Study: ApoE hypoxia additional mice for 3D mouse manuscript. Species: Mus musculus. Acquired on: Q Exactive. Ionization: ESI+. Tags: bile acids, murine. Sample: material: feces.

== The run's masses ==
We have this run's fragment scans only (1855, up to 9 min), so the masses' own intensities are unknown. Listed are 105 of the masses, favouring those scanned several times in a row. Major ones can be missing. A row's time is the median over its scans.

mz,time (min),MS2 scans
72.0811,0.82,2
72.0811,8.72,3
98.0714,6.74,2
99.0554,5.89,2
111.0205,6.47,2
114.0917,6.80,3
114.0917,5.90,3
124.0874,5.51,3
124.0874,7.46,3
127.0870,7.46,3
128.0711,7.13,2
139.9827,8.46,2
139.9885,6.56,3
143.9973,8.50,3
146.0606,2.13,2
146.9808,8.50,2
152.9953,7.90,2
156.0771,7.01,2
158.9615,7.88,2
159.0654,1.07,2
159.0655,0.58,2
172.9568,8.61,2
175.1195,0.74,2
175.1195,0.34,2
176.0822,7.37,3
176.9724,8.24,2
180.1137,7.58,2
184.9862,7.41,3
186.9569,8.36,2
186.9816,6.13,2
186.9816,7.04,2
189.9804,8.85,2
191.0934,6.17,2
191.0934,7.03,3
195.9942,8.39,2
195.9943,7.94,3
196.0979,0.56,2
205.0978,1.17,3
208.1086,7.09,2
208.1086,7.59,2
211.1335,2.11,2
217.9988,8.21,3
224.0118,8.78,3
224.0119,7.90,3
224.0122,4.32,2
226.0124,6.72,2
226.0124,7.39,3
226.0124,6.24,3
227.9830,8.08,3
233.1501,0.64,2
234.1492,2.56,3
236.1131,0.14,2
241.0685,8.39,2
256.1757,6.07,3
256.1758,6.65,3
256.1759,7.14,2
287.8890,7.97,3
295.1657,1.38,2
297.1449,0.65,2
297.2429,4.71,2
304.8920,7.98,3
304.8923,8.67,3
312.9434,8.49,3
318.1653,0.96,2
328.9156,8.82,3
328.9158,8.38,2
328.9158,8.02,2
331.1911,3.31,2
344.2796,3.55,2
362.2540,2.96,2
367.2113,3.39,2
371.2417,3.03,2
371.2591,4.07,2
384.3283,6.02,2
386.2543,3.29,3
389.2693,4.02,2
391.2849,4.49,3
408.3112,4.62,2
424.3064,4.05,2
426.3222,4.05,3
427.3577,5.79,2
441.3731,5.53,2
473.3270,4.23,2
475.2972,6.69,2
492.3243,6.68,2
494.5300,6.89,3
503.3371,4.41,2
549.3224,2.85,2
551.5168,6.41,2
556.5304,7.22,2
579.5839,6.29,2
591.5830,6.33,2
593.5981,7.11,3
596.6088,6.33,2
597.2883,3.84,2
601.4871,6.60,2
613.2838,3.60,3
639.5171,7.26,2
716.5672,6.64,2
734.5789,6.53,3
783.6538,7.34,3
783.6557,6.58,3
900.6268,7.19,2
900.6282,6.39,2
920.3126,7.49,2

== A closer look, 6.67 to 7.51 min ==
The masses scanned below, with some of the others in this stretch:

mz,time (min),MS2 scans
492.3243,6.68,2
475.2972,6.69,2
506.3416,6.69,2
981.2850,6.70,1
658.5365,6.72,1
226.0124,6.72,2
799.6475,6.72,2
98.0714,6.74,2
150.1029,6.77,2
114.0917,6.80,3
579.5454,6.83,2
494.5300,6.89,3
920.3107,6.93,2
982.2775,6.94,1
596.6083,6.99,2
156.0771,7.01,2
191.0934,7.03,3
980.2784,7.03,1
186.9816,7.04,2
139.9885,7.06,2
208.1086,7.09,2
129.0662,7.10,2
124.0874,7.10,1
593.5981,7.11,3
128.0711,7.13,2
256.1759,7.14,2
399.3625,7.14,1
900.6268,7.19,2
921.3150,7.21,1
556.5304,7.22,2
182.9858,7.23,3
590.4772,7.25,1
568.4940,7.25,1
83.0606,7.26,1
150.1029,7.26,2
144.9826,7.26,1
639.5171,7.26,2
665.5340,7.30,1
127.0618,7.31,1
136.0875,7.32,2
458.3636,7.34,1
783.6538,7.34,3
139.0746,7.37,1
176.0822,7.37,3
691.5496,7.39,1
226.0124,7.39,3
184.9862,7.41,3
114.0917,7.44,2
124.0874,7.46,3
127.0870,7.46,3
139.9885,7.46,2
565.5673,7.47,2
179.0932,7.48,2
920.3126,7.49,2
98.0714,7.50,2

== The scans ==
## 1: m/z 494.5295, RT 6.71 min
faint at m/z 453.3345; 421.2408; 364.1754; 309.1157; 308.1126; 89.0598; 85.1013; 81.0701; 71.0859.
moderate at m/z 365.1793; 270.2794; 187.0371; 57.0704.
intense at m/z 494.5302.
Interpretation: C33H68NO+; most likely C33H67NO as [M+H]+. No structure assigned. This scan alone may not settle the call.
Annotated peaks:
  57.0704: C4H9+
  71.0859: C5H11+
  81.0701: C6H9+
  85.1013: C6H13+
  270.2794: C17H36NO+
  494.5302: precursor

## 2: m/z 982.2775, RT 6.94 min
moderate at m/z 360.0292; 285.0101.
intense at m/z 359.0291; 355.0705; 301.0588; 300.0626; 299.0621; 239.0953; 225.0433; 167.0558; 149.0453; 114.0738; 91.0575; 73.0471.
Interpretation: Likely siloxane background ion.

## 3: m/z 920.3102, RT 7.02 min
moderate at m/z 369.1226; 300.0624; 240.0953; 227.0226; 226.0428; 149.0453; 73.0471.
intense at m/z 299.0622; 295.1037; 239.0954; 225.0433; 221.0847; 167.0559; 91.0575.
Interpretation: Likely siloxane background ion.

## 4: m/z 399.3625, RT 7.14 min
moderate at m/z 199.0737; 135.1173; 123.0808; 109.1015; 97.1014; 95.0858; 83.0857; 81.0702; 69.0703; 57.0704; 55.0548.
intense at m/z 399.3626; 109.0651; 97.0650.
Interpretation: Tentatively campest-4-en-3-one, CC(C)C(C)CCC(C)C1CCC2C3CCC4=CC(=O)CCC4(C)C3CCC12C (C28H46O, [M+H]+).
Ranked candidates for C28H46O [M+H]+:
  campest-4-en-3-one, CC(C)C(C)CCC(C)C1CCC2C3CCC4=CC(=O)CCC4(C)C3CCC12C: 66%
  CCC(C)CCCC(C)C1CCC2C3CCC4=CC(=O)CCC4(C)C3CCC12C: 3%
  other: 31%
Annotated peaks:
  55.0548: C4H7+
  57.0704: C4H9+
  69.0703: C5H9+
  81.0702: C6H9+
  83.0857: C6H11+
  95.0858: C7H11+
  97.0650: C6H9O+
  97.1014: C7H13+
  109.0651: C7H9O+
  109.1015: C8H13+
  123.0808: C8H11O+
  135.1173: C10H15+
  399.3626: precursor

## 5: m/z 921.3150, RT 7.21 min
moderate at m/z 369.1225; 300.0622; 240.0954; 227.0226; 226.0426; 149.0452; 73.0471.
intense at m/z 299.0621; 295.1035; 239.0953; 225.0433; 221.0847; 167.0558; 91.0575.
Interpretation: Likely siloxane background ion.

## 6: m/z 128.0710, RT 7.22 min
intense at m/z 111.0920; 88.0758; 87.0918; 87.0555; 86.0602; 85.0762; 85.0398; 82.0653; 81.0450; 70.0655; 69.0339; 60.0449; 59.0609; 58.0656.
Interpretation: Tentative composition C6H10NO2+.

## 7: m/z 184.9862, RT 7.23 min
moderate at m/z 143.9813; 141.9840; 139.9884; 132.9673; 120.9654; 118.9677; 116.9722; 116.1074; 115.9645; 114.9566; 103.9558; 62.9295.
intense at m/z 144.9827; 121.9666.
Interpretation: Likely inorganic or metal-containing ion.

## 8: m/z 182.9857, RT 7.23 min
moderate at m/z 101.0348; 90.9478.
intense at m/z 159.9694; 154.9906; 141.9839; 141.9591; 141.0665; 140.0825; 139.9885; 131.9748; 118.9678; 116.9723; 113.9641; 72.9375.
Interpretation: Likely inorganic or metal-containing ion.

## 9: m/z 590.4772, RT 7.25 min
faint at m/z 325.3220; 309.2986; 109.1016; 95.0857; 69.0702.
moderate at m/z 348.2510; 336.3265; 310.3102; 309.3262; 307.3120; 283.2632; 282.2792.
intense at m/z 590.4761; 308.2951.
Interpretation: By mass alone: 109.1016 C8H13+, 95.0857 C7H11+, 69.0702 C5H9+. Formula: undetermined. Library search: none.

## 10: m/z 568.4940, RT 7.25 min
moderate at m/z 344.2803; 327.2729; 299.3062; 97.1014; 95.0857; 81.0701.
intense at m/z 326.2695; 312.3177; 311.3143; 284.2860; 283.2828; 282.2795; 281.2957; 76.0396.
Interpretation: By mass alone: 97.1014 C7H13+, 95.0857 C7H11+, 81.0701 C6H9+, 76.0396 C2H6NO2+. Candidate ion formulas, none certain: C34H66NO5+, score 0.38. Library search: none.

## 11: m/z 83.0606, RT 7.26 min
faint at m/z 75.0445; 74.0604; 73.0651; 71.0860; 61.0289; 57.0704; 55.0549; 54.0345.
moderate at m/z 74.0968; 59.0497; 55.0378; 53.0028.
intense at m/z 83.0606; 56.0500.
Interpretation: C4H7N2+; most likely C4H6N2 as [M+H]+. No structure assigned.

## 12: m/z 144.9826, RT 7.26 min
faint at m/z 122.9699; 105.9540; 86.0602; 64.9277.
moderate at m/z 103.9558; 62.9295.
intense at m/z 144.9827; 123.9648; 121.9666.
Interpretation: Likely inorganic or metal-containing ion.

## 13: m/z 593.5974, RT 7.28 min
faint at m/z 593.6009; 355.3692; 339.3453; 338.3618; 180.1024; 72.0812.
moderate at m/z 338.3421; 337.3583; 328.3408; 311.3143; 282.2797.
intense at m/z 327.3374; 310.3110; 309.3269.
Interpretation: Likely CCCCCCCCCCCCCCCCCC(=O)NCCNC(=O)CCCCCCCCCCCCCCCCC or a close isomer (C38H76N2O2, [M+H]+).
Annotated peaks:
  282.2797: C18H36NO+
  309.3269: C20H41N2+
  310.3110: C20H40NO+
  327.3374: C20H43N2O+
  337.3583: C22H45N2+
  338.3421: C22H44NO+
  593.6009: precursor

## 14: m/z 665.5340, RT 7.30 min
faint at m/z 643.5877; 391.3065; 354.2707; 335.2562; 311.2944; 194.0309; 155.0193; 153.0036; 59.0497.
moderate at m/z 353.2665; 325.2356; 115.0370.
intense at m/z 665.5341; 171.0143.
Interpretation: Tentative composition C38H74NaO7+. This scan alone may not settle the call.
Annotated peaks:
  59.0497: C3H7O+
  115.0370: C3H8NaO3+
  311.2944: C20H39O2+
  325.2356: C17H34NaO4+
  335.2562: C19H36NaO3+
  353.2665: C19H38NaO4+
  391.3065: C21H43O6+
  665.5341: precursor

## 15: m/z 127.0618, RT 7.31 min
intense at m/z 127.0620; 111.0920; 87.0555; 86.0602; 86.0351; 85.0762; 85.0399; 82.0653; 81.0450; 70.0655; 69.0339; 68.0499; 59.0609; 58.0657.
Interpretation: By mass alone: 86.0602 C4H8NO+, 85.0399 C3H5N2O+, 82.0653 C5H8N+, 81.0450 C4H5N2+, 70.0655 C4H8N+, 69.0339 C4H5O+, 68.0499 C4H6N+, 59.0609 C2H7N2+, 58.0657 C3H8N+. Commonly read as 70.0655 (proline immonium), though other structures fit. Formula: undetermined. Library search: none.

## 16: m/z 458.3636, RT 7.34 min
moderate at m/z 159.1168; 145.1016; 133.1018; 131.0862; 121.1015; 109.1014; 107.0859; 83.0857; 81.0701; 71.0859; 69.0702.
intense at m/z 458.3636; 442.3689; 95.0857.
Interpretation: Composition C29H48NO3+; not identified further.
Annotated peaks:
  69.0702: C5H9+
  71.0859: C5H11+
  81.0701: C6H9+
  83.0857: C6H11+
  95.0857: C7H11+
  107.0859: C8H11+
  109.1014: C8H13+
  121.1015: C9H13+
  131.0862: C10H11+
  133.1018: C10H13+
  145.1016: C11H13+
  159.1168: C12H15+
  458.3636: precursor

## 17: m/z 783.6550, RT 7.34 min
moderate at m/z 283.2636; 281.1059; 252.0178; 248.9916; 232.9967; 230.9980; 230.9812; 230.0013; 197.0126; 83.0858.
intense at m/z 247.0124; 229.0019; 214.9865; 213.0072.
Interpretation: By mass alone: 83.0858 C6H11+. Formula: undetermined. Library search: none.

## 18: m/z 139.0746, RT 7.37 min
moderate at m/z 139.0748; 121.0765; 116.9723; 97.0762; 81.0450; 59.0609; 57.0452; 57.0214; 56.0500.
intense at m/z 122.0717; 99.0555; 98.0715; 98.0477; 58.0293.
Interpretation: By mass alone: 122.0717 C6H8N3+, 99.0555 C4H7N2O+, 98.0715 C4H8N3+, 97.0762 C5H9N2+, 81.0450 C4H5N2+, 59.0609 C2H7N2+. Formula: undetermined. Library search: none.

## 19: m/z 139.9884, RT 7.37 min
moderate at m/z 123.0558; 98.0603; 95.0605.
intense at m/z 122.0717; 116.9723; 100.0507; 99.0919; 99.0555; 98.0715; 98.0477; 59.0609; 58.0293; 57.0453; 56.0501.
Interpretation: Formula: undetermined. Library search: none.

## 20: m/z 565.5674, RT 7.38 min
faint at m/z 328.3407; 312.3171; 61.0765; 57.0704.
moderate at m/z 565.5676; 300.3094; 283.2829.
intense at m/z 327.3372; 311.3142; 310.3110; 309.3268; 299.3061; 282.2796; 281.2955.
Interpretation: Likely N-[2-(hexadecanoylamino)ethyl]octadecanamide, CCCCCCCCCCCCCCCCCC(=O)NCCNC(=O)CCCCCCCCCCCCCCC or a close isomer (C36H72N2O2, [M+H]+).
Annotated peaks:
  281.2955: C18H37N2+
  282.2796: C18H36NO+
  299.3061: C18H39N2O+
  309.3268: C20H41N2+
  310.3110: C20H40NO+
  327.3372: C20H43N2O+
  565.5676: precursor

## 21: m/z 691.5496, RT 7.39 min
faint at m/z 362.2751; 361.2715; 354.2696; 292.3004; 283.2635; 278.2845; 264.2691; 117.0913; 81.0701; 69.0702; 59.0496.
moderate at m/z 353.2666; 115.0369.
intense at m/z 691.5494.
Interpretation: C40H76NaO7+; most likely C40H76O7 as [M+Na]+. No structure assigned.
Annotated peaks:
  59.0496: C3H7O+
  69.0702: C5H9+
  115.0369: C3H8NaO3+
  117.0913: C6H13O2+
  283.2635: C18H35O2+
  353.2666: C19H38NaO4+
  361.2715: C21H38NaO3+
  691.5494: precursor

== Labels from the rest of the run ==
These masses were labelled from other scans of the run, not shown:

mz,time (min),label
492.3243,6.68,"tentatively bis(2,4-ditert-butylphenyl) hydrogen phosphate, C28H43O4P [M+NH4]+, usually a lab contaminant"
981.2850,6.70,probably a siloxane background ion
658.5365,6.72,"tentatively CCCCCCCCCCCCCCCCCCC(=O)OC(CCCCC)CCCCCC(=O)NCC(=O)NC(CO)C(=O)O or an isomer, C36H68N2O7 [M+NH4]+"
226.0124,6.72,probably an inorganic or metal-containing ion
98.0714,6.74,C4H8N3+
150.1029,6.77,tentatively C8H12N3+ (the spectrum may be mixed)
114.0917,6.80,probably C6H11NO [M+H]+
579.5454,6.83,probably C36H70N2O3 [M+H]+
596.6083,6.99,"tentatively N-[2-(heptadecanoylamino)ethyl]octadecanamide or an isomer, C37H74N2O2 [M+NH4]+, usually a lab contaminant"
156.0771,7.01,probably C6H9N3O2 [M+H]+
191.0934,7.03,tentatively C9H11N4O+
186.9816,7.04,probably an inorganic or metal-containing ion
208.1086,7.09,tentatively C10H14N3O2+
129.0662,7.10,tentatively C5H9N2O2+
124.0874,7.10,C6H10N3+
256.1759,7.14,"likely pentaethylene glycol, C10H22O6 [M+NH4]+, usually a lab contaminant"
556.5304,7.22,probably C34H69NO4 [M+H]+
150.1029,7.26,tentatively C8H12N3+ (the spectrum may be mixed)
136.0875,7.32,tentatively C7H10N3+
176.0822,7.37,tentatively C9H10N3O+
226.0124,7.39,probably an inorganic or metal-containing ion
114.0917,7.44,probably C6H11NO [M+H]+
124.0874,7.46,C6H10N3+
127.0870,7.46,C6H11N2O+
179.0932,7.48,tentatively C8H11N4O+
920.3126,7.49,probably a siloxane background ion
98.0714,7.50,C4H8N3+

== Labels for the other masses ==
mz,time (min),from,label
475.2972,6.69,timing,"probably [M+H]+ of the molecule that gives 492.3243 (C28H43O4P), usually a lab contaminant"
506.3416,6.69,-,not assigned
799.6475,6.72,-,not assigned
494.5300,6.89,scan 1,probably C33H67NO [M+H]+
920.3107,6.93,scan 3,probably a siloxane background ion
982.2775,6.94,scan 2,probably a siloxane background ion
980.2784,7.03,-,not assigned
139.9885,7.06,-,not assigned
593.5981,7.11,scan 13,"likely CCCCCCCCCCCCCCCCCC(=O)NCCNC(=O)CCCCCCCCCCCCCCCCC or an isomer, C38H76N2O2 [M+H]+, usually a lab contaminant"
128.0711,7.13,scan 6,tentatively C6H10NO2+
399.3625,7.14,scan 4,"tentatively campest-4-en-3-one, C28H46O [M+H]+"
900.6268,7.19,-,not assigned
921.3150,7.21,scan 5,probably a siloxane background ion
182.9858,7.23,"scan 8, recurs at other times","probably an inorganic or metal-containing ion (perhaps background, or a peak's tail)"
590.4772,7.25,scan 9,not assigned
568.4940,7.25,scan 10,not assigned
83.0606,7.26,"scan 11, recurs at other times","probably C4H6N2 [M+H]+ (perhaps background, or a peak's tail)"
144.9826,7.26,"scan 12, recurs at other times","probably an inorganic or metal-containing ion (perhaps background, or a peak's tail)"
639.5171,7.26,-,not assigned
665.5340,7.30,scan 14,tentatively C38H74NaO7+
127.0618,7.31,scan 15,not assigned
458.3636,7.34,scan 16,C29H48NO3+
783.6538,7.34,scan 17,not assigned
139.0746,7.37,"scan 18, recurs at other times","not assigned (perhaps background, or a peak's tail)"
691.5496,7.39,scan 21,probably C40H76O7 [M+Na]+
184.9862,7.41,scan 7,probably an inorganic or metal-containing ion
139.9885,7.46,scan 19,not assigned
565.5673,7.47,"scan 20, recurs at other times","likely N-[2-(hexadecanoylamino)ethyl]octadecanamide or an isomer, C36H72N2O2 [M+H]+, usually a lab contaminant (perhaps background, or a peak's tail)"

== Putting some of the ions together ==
- At 6.68 min, 2 masses probably come from one molecule, tentatively bis(2,4-ditert-butylphenyl) hydrogen phosphate (C28H43O4P), usually a lab contaminant: 492.3243 [M+NH4]+ and 475.2972 [M+H]+.